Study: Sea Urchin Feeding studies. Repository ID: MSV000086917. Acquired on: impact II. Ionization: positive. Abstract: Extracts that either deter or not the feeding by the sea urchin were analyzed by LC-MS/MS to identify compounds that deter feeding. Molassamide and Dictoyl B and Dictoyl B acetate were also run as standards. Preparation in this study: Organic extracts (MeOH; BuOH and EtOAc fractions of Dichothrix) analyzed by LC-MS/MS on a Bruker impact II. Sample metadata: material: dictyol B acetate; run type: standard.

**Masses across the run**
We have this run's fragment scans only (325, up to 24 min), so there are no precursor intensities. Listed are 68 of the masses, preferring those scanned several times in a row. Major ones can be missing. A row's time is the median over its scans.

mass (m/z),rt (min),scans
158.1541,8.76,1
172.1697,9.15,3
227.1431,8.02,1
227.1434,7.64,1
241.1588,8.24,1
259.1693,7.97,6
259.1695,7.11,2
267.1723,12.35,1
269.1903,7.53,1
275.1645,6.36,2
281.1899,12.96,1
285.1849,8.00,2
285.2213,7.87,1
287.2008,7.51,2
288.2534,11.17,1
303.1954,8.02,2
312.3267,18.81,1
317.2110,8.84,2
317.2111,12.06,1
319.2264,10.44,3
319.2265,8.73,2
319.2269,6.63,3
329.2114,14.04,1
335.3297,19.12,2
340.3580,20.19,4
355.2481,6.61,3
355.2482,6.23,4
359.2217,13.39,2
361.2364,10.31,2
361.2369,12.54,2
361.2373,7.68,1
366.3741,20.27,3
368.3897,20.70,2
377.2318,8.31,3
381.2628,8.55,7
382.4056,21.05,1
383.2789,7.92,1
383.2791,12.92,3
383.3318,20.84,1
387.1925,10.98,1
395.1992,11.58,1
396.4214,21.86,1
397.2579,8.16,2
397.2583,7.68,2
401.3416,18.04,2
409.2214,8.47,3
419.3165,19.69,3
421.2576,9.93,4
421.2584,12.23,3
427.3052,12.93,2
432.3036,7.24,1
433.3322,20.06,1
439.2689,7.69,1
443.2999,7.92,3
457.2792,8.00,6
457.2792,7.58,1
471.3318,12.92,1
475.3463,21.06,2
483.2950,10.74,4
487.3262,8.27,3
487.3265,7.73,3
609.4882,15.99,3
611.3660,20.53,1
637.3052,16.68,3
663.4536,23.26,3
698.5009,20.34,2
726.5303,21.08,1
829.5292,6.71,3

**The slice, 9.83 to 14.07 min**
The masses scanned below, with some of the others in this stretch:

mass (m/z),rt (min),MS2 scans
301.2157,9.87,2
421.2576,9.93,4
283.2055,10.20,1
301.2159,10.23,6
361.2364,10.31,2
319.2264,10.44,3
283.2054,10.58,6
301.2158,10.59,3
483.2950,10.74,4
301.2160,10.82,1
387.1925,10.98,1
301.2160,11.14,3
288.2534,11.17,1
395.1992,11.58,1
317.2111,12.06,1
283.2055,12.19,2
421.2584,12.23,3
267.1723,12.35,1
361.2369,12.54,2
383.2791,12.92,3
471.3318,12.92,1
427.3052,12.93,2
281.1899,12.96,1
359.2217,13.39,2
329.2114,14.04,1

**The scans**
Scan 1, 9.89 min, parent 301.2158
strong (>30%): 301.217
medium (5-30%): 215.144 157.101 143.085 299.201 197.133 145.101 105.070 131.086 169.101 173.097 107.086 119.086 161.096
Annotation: Composition C20H29O2+; not identified further.
Fragment ions:
  105.070 = C8H9+ (C12H20O2 lost)
  107.086 = C8H11+ (C12H18O2 lost)
  119.086 = C9H11+ (C11H18O2 lost)
  173.097 = C12H13O+ (C8H16O lost)
  215.144 = C15H19O+ (C5H10O lost)
  301.217 = C20H29O2+ (precursor)

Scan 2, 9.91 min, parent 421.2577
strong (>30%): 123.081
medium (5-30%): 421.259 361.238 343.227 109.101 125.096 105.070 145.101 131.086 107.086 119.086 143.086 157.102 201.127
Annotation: Tentative composition C24H37O6+.
Fragment ions:
  105.070 = C8H9+
  107.086 = C8H11+
  109.101 = C8H13+
  119.086 = C9H11+
  123.081 = C8H11O+
  125.096 = C8H13O+
  201.127 = C14H17O+
  343.227 = C22H31O3+ (C2H6O3 lost)
  361.238 = C22H33O4+ (C2H4O2 lost)
  421.259 = C24H37O6+ (precursor)

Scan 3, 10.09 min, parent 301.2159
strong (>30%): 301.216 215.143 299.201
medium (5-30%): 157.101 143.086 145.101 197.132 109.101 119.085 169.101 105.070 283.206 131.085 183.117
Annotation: Composition C20H29O2+; not identified further.
Fragment ions:
  105.070 = C8H9+ (C12H20O2 lost)
  109.101 = C8H13+ (C12H16O2 lost)
  119.085 = C9H11+ (C11H18O2 lost)
  215.143 = C15H19O+ (C5H10O lost)
  283.206 = C20H27O+ (H2O lost)
  301.216 = C20H29O2+ (precursor)

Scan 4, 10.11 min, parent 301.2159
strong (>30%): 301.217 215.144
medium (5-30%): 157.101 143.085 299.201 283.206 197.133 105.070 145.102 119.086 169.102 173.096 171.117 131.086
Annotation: Composition C20H29O2+; not identified further.
Fragment ions:
  105.070 = C8H9+ (C12H20O2 lost)
  119.086 = C9H11+ (C11H18O2 lost)
  173.096 = C12H13O+ (C8H16O lost)
  215.144 = C15H19O+ (C5H10O lost)
  283.206 = C20H27O+ (H2O lost)
  301.217 = C20H29O2+ (precursor)

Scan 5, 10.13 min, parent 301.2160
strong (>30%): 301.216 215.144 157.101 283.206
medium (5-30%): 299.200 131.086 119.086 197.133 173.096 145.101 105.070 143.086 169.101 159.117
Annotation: Composition C20H29O2+; not identified further.
Fragment ions:
  105.070 = C8H9+ (C12H20O2 lost)
  119.086 = C9H11+ (C11H18O2 lost)
  159.117 = C12H15+ (C8H14O2 lost)
  173.096 = C12H13O+ (C8H16O lost)
  215.144 = C15H19O+ (C5H10O lost)
  283.206 = C20H27O+ (H2O lost)
  301.216 = C20H29O2+ (precursor)

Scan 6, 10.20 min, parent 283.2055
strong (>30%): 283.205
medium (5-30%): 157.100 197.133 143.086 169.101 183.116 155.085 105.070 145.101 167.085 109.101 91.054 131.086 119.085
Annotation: Composition C20H27O+; not identified further.
Fragment ions:
  91.054 = C7H7+ (C13H20O lost)
  105.070 = C8H9+ (C12H18O lost)
  109.101 = C8H13+ (C12H14O lost)
  119.085 = C9H11+ (C11H16O lost)
  167.085 = C13H11+ (C7H16O lost)
  283.205 = C20H27O+ (precursor)

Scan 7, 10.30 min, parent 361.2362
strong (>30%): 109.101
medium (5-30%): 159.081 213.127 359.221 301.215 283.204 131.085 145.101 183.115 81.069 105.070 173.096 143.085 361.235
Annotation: Composition C22H33O4+; not identified further.
Fragment ions:
  81.069 = C6H9+
  105.070 = C8H9+
  109.101 = C8H13+
  159.081 = C11H11O+
  173.096 = C12H13O+ (C10H20O3 lost)
  213.127 = C15H17O+ (C7H16O3 lost)
  283.204 = C20H27O+ (C2H6O3 lost)
  301.215 = C20H29O2+ (C2H4O2 lost)
  361.235 = C22H33O4+ (precursor)

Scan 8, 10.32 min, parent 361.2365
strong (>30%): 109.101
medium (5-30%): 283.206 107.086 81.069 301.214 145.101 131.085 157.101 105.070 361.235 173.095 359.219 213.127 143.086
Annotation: Composition C22H33O4+; not identified further.
Fragment ions:
  81.069 = C6H9+
  105.070 = C8H9+
  107.086 = C8H11+
  109.101 = C8H13+
  173.095 = C12H13O+ (C10H20O3 lost)
  213.127 = C15H17O+ (C7H16O3 lost)
  283.206 = C20H27O+ (C2H6O3 lost)
  301.214 = C20H29O2+ (C2H4O2 lost)
  361.235 = C22H33O4+ (precursor)

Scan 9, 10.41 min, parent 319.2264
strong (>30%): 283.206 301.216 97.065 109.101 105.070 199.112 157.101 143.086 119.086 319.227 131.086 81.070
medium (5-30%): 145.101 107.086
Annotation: Composition C20H31O3+; not identified further.
Fragment ions:
  81.070 = C6H9+
  97.065 = C6H9O+
  105.070 = C8H9+
  107.086 = C8H11+
  109.101 = C8H13+
  119.086 = C9H11+
  283.206 = C20H27O+ (2 H2O lost)
  301.216 = C20H29O2+ (H2O lost)
  319.227 = C20H31O3+ (precursor)

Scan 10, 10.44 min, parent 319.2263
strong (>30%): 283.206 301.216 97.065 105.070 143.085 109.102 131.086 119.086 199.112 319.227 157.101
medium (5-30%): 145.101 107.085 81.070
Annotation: Composition C20H31O3+; not identified further.
Fragment ions:
  81.070 = C6H9+
  97.065 = C6H9O+
  105.070 = C8H9+
  107.085 = C8H11+
  109.102 = C8H13+
  119.086 = C9H11+
  283.206 = C20H27O+ (2 H2O lost)
  301.216 = C20H29O2+ (H2O lost)
  319.227 = C20H31O3+ (precursor)

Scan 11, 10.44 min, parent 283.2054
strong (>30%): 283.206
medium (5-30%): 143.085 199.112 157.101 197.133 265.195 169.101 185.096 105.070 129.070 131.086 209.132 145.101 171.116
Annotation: Composition C20H27O+; not identified further.
Fragment ions:
  105.070 = C8H9+ (C12H18O lost)
  129.070 = C10H9+ (C10H18O lost)
  185.096 = C13H13O+ (C7H14 lost)
  199.112 = C14H15O+ (C6H12 lost)
  209.132 = C16H17+ (C4H10O lost)
  265.195 = C20H25+ (H2O lost)
  283.206 = C20H27O+ (precursor)

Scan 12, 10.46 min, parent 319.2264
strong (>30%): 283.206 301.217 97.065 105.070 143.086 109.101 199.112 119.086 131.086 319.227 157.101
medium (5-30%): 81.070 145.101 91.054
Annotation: Composition C20H31O3+; not identified further.
Candidates for C20H32O4 [M+H-H2O]+, with the chance of each:
  11-deoxy Prostaglandin E2, CCCCCC(O)C=CC1CCC(=O)C1CC=CCCCC(=O)O 0.06
  Prostaglandin F2-alpha 1,9-lactone, CCCCCC(O)C=CC1C(O)CC2OC(=O)CCCC=CCC21 0.04
  something else 0.90
Fragment ions:
  81.070 = C6H9+
  91.054 = C7H7+
  97.065 = C6H9O+
  105.070 = C8H9+
  109.101 = C8H13+
  119.086 = C9H11+
  283.206 = C20H27O+ (2 H2O lost)
  301.217 = C20H29O2+ (H2O lost)
  319.227 = C20H31O3+ (precursor)

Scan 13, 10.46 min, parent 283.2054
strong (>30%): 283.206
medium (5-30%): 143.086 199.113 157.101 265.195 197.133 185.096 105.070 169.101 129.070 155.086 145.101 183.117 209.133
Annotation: Composition C20H27O+; not identified further.
Fragment ions:
  105.070 = C8H9+ (C12H18O lost)
  129.070 = C10H9+ (C10H18O lost)
  185.096 = C13H13O+ (C7H14 lost)
  209.133 = C16H17+ (C4H10O lost)
  265.195 = C20H25+ (H2O lost)
  283.206 = C20H27O+ (precursor)

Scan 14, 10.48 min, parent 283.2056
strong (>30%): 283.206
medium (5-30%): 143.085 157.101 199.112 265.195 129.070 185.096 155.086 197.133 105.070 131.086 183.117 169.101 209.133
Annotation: Composition C20H27O+; not identified further.
Fragment ions:
  105.070 = C8H9+ (C12H18O lost)
  129.070 = C10H9+ (C10H18O lost)
  185.096 = C13H13O+ (C7H14 lost)
  199.112 = C14H15O+ (C6H12 lost)
  209.133 = C16H17+ (C4H10O lost)
  265.195 = C20H25+ (H2O lost)
  283.206 = C20H27O+ (precursor)

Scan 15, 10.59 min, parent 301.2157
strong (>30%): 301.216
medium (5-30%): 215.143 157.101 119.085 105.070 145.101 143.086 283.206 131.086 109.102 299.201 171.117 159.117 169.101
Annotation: Composition C20H29O2+; not identified further.
Fragment ions:
  105.070 = C8H9+ (C12H20O2 lost)
  109.102 = C8H13+ (C12H16O2 lost)
  119.085 = C9H11+ (C11H18O2 lost)
  159.117 = C12H15+ (C8H14O2 lost)
  215.143 = C15H19O+ (C5H10O lost)
  283.206 = C20H27O+ (H2O lost)
  301.216 = C20H29O2+ (precursor)

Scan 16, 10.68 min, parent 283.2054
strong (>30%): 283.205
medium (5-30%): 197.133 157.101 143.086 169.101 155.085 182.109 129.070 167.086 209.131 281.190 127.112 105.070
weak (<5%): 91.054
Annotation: Composition C20H27O+; not identified further.
Fragment ions:
  91.054 = C7H7+ (C13H20O lost)
  105.070 = C8H9+ (C12H18O lost)
  127.112 = C8H15O+ (C12H12 lost)
  129.070 = C10H9+ (C10H18O lost)
  182.109 = C14H14+•
  209.131 = C16H17+ (C4H10O lost)
  283.205 = C20H27O+ (precursor)

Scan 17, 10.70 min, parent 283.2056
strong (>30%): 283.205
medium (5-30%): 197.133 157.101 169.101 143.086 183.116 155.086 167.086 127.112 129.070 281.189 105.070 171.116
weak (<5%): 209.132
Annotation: Composition C20H27O+; not identified further.
Fragment ions:
  105.070 = C8H9+ (C12H18O lost)
  127.112 = C8H15O+ (C12H12 lost)
  129.070 = C10H9+ (C10H18O lost)
  209.132 = C16H17+ (C4H10O lost)
  283.205 = C20H27O+ (precursor)

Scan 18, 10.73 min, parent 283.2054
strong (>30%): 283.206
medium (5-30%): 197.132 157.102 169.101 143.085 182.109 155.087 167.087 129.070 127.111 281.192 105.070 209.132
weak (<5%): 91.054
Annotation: Composition C20H27O+; not identified further.
Fragment ions:
  91.054 = C7H7+ (C13H20O lost)
  105.070 = C8H9+ (C12H18O lost)
  127.111 = C8H15O+ (C12H12 lost)
  129.070 = C10H9+ (C10H18O lost)
  182.109 = C14H14+•
  209.132 = C16H17+ (C4H10O lost)
  283.206 = C20H27O+ (precursor)

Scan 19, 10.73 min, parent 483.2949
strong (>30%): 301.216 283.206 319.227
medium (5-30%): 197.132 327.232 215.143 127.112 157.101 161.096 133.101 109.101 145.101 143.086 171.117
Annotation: Tentative composition C26H43O8+.
Fragment ions:
  109.101 = C8H13+
  127.112 = C8H15O+
  133.101 = C10H13+
  215.143 = C15H19O+
  301.216 = C20H29O2+ (C6H14O6 lost)
  319.227 = C20H31O3+ (C6H12O5 lost)

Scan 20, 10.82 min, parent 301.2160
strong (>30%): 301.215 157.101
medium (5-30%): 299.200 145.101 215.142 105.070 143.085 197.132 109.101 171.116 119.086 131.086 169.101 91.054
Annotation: Composition C20H29O2+; not identified further.
Fragment ions:
  91.054 = C7H7+
  105.070 = C8H9+ (C12H20O2 lost)
  109.101 = C8H13+ (C12H16O2 lost)
  119.086 = C9H11+ (C11H18O2 lost)
  215.142 = C15H19O+ (C5H10O lost)
  301.215 = C20H29O2+ (precursor)

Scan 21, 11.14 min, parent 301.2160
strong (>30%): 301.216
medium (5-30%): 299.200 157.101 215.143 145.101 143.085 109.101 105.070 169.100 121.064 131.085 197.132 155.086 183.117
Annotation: Composition C20H29O2+; not identified further.
Fragment ions:
  105.070 = C8H9+ (C12H20O2 lost)
  109.101 = C8H13+ (C12H16O2 lost)
  121.064 = C8H9O+ (C12H20O lost)
  215.143 = C15H19O+ (C5H10O lost)
  301.216 = C20H29O2+ (precursor)

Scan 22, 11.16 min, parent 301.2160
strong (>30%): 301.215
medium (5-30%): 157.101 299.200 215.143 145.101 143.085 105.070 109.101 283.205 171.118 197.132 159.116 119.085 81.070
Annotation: Composition C20H29O2+; not identified further.
Fragment ions:
  81.070 = C6H9+
  105.070 = C8H9+ (C12H20O2 lost)
  109.101 = C8H13+ (C12H16O2 lost)
  119.085 = C9H11+ (C11H18O2 lost)
  159.116 = C12H15+ (C8H14O2 lost)
  215.143 = C15H19O+ (C5H10O lost)
  283.205 = C20H27O+ (H2O lost)
  301.215 = C20H29O2+ (precursor)

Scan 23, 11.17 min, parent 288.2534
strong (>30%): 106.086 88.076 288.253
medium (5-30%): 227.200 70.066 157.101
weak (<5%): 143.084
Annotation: Lauryl diethanolamide, CCCCCCCCCCCC(=O)N(CCO)CCO or a close isomer (C16H33NO3, [M+H]+).
Candidates for C16H33NO3 [M+H]+, with the chance of each:
  Lauryl diethanolamide, CCCCCCCCCCCC(=O)N(CCO)CCO 0.16
  something else 0.84
Fragment ions:
  70.066 = C4H8N+
  88.076 = C4H10NO+
  106.086 = C4H12NO2+ (C12H22O lost)
  227.200 = C14H27O2+ (C2H7NO lost)
  288.253 = C16H34NO3+ (precursor)

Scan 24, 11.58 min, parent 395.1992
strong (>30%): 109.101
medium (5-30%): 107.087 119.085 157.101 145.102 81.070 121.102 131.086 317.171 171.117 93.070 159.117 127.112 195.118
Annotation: Small ions: 127.112 C8H15O+, 121.102 C9H13+, 119.085 C9H11+, 109.101 C8H13+, 93.070 C7H9+, 81.070 C6H9+.

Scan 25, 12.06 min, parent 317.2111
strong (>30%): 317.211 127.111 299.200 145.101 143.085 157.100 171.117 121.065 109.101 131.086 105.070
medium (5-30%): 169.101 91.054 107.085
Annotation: Composition C20H29O3+; not identified further.
Fragment ions:
  91.054 = C7H7+
  105.070 = C8H9+
  107.085 = C8H11+
  109.101 = C8H13+
  121.065 = C8H9O+ (C12H20O2 lost)
  127.111 = C8H15O+ (C12H14O2 lost)
  299.200 = C20H27O2+ (H2O lost)
  317.211 = C20H29O3+ (precursor)

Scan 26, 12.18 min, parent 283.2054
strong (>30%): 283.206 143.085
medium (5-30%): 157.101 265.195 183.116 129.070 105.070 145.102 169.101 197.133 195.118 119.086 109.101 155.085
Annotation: Composition C20H27O+; not identified further.
Fragment ions:
  105.070 = C8H9+ (C12H18O lost)
  109.101 = C8H13+ (C12H14O lost)
  119.086 = C9H11+ (C11H16O lost)
  129.070 = C10H9+ (C10H18O lost)
  265.195 = C20H25+ (H2O lost)
  283.206 = C20H27O+ (precursor)

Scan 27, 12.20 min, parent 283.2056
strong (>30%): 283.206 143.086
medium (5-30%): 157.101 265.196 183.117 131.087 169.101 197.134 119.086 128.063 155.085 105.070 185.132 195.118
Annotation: Composition C20H27O+; not identified further.
Fragment ions:
  105.070 = C8H9+ (C12H18O lost)
  119.086 = C9H11+ (C11H16O lost)
  128.063 = C10H8+•
  265.196 = C20H25+ (H2O lost)
  283.206 = C20H27O+ (precursor)

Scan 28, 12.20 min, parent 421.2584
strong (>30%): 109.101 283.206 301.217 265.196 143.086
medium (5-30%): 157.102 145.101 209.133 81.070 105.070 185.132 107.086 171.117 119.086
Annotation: Tentative composition C24H37O6+.
Fragment ions:
  81.070 = C6H9+
  105.070 = C8H9+
  107.086 = C8H11+
  109.101 = C8H13+
  119.086 = C9H11+
  209.133 = C16H17+
  283.206 = C20H27O+ (C4H10O5 lost)
  301.217 = C20H29O2+ (C4H8O4 lost)

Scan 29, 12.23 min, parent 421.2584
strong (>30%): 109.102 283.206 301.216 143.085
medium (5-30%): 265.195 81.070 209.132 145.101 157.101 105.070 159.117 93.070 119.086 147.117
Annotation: Tentative composition C24H37O6+.
Fragment ions:
  81.070 = C6H9+
  93.070 = C7H9+
  105.070 = C8H9+
  109.102 = C8H13+
  119.086 = C9H11+
  147.117 = C11H15+
  159.117 = C12H15+
  209.132 = C16H17+
  283.206 = C20H27O+ (C4H10O5 lost)
  301.216 = C20H29O2+ (C4H8O4 lost)

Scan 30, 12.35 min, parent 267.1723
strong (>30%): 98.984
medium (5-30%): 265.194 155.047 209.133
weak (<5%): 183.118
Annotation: Tentatively Tributyl phosphate, CCCCOP(=O)(OCCCC)OCCCC (C12H27O4P, [M+H]+). Class: Organic phosphoric acids and derivatives.
Candidates for C12H27O4P [M+H]+, with the chance of each:
  Tributyl phosphate, CCCCOP(=O)(OCCCC)OCCCC 0.63
  Triisobutyl phosphate, CC(C)COP(=O)(OCC(C)C)OCC(C)C 0.04
  something else 0.33
Fragment ions:
  98.984 = H4O4P+ (C12H24 lost)
  155.047 = C4H12O4P+ (C8H16 lost)

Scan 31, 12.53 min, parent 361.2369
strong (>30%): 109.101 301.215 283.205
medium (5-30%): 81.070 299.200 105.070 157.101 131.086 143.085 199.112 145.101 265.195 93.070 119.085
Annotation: Composition C22H33O4+; not identified further.
Fragment ions:
  81.070 = C6H9+
  93.070 = C7H9+
  105.070 = C8H9+
  109.101 = C8H13+
  119.085 = C9H11+
  199.112 = C14H15O+ (C8H18O3 lost)
  265.195 = C20H25+
  283.205 = C20H27O+ (C2H6O3 lost)
  299.200 = C20H27O2+ (C2H6O2 lost)
  301.215 = C20H29O2+ (C2H4O2 lost)

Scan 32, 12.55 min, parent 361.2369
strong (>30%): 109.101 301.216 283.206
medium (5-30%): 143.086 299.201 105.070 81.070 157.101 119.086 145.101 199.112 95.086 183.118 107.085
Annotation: Composition C22H33O4+; not identified further.
Fragment ions:
  81.070 = C6H9+
  95.086 = C7H11+
  105.070 = C8H9+
  107.085 = C8H11+
  109.101 = C8H13+
  119.086 = C9H11+
  199.112 = C14H15O+ (C8H18O3 lost)
  283.206 = C20H27O+ (C2H6O3 lost)
  299.201 = C20H27O2+ (C2H6O2 lost)
  301.216 = C20H29O2+ (C2H4O2 lost)

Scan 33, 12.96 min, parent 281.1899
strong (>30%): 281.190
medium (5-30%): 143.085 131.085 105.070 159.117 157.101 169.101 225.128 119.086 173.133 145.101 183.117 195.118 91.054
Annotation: Composition C20H25O+; not identified further.
Fragment ions:
  91.054 = C7H7+ (C13H18O lost)
  105.070 = C8H9+ (C12H16O lost)
  159.117 = C12H15+ (C8H10O lost)
  173.133 = C13H17+ (C7H8O lost)
  225.128 = C16H17O+ (C4H8 lost)
  281.190 = C20H25O+ (precursor)

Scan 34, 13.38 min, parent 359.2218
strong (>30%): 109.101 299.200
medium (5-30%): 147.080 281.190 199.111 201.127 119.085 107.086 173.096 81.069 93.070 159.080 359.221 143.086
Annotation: Composition C22H31O4+; not identified further.
Fragment ions:
  81.069 = C6H9+
  93.070 = C7H9+
  107.086 = C8H11+
  109.101 = C8H13+
  119.085 = C9H11+
  147.080 = C10H11O+
  159.080 = C11H11O+
  173.096 = C12H13O+ (C10H18O3 lost)
  199.111 = C14H15O+ (C8H16O3 lost)
  201.127 = C14H17O+ (C8H14O3 lost)
  281.190 = C20H25O+ (C2H6O3 lost)
  299.200 = C20H27O2+ (C2H4O2 lost)
  359.221 = C22H31O4+ (precursor)

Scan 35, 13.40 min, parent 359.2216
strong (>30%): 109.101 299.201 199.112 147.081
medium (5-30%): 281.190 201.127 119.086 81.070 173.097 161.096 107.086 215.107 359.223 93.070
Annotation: Composition C22H31O4+; not identified further.
Fragment ions:
  81.070 = C6H9+
  93.070 = C7H9+
  107.086 = C8H11+
  109.101 = C8H13+
  119.086 = C9H11+
  147.081 = C10H11O+
  199.112 = C14H15O+ (C8H16O3 lost)
  201.127 = C14H17O+ (C8H14O3 lost)
  215.107 = C14H15O2+ (C8H16O2 lost)
  281.190 = C20H25O+ (C2H6O3 lost)
  299.201 = C20H27O2+ (C2H4O2 lost)
  359.223 = C22H31O4+ (precursor)

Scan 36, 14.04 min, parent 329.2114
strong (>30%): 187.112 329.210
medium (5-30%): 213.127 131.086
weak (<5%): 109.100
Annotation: C21H29O3+; most likely C21H28O3 as [M+H]+. No structure assigned. Class: Prenol lipids.
Candidates for C21H28O3 [M+H]+, with the chance of each:
  CCC1(C(=O)O)CCCC2(C)c3ccc(C(C)C)cc3C(=O)CC12 0.37
  something else 0.63
Fragment ions:
  109.100 = C8H13+
  187.112 = C13H15O+ (C8H14O2 lost)
  213.127 = C15H17O+ (C6H12O2 lost)
  329.210 = C21H29O3+ (precursor)

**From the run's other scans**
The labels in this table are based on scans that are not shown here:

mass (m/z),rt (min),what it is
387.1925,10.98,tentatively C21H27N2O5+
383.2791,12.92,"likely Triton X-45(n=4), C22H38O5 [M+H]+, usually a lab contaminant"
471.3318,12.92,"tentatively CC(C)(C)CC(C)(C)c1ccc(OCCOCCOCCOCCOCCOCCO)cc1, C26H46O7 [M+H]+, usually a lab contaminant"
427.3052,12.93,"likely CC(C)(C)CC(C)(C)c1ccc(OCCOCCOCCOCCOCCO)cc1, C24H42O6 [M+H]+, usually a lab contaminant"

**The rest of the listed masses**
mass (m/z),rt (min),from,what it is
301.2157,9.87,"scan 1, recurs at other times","C20H29O2+ (perhaps background, or a peak's tail)"
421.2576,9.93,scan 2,tentatively C24H37O6+
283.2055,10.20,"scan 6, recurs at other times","C20H27O+ (perhaps background, or a peak's tail)"
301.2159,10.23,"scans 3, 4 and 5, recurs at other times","C20H29O2+ (perhaps background, or a peak's tail)"
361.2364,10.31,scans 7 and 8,C22H33O4+
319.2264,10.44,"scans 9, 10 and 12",C20H31O3+
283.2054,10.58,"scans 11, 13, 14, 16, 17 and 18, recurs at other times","C20H27O+ (perhaps background, or a peak's tail)"
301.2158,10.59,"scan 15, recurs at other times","C20H29O2+ (perhaps background, or a peak's tail)"
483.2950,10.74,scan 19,tentatively C26H43O8+
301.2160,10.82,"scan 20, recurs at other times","C20H29O2+ (perhaps background, or a peak's tail)"
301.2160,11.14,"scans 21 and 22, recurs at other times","C20H29O2+ (perhaps background, or a peak's tail)"
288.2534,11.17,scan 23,"Lauryl diethanolamide or an isomer, C16H33NO3 [M+H]+, usually a lab contaminant"
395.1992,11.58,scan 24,unassigned
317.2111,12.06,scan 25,C20H29O3+
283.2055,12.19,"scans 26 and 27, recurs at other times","C20H27O+ (perhaps background, or a peak's tail)"
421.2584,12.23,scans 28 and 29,tentatively C24H37O6+
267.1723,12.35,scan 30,"tentatively Tributyl phosphate, C12H27O4P [M+H]+, usually a lab contaminant"
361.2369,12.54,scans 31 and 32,C22H33O4+
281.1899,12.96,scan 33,C20H25O+
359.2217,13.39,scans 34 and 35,C22H31O4+
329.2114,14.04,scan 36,probably C21H28O3 [M+H]+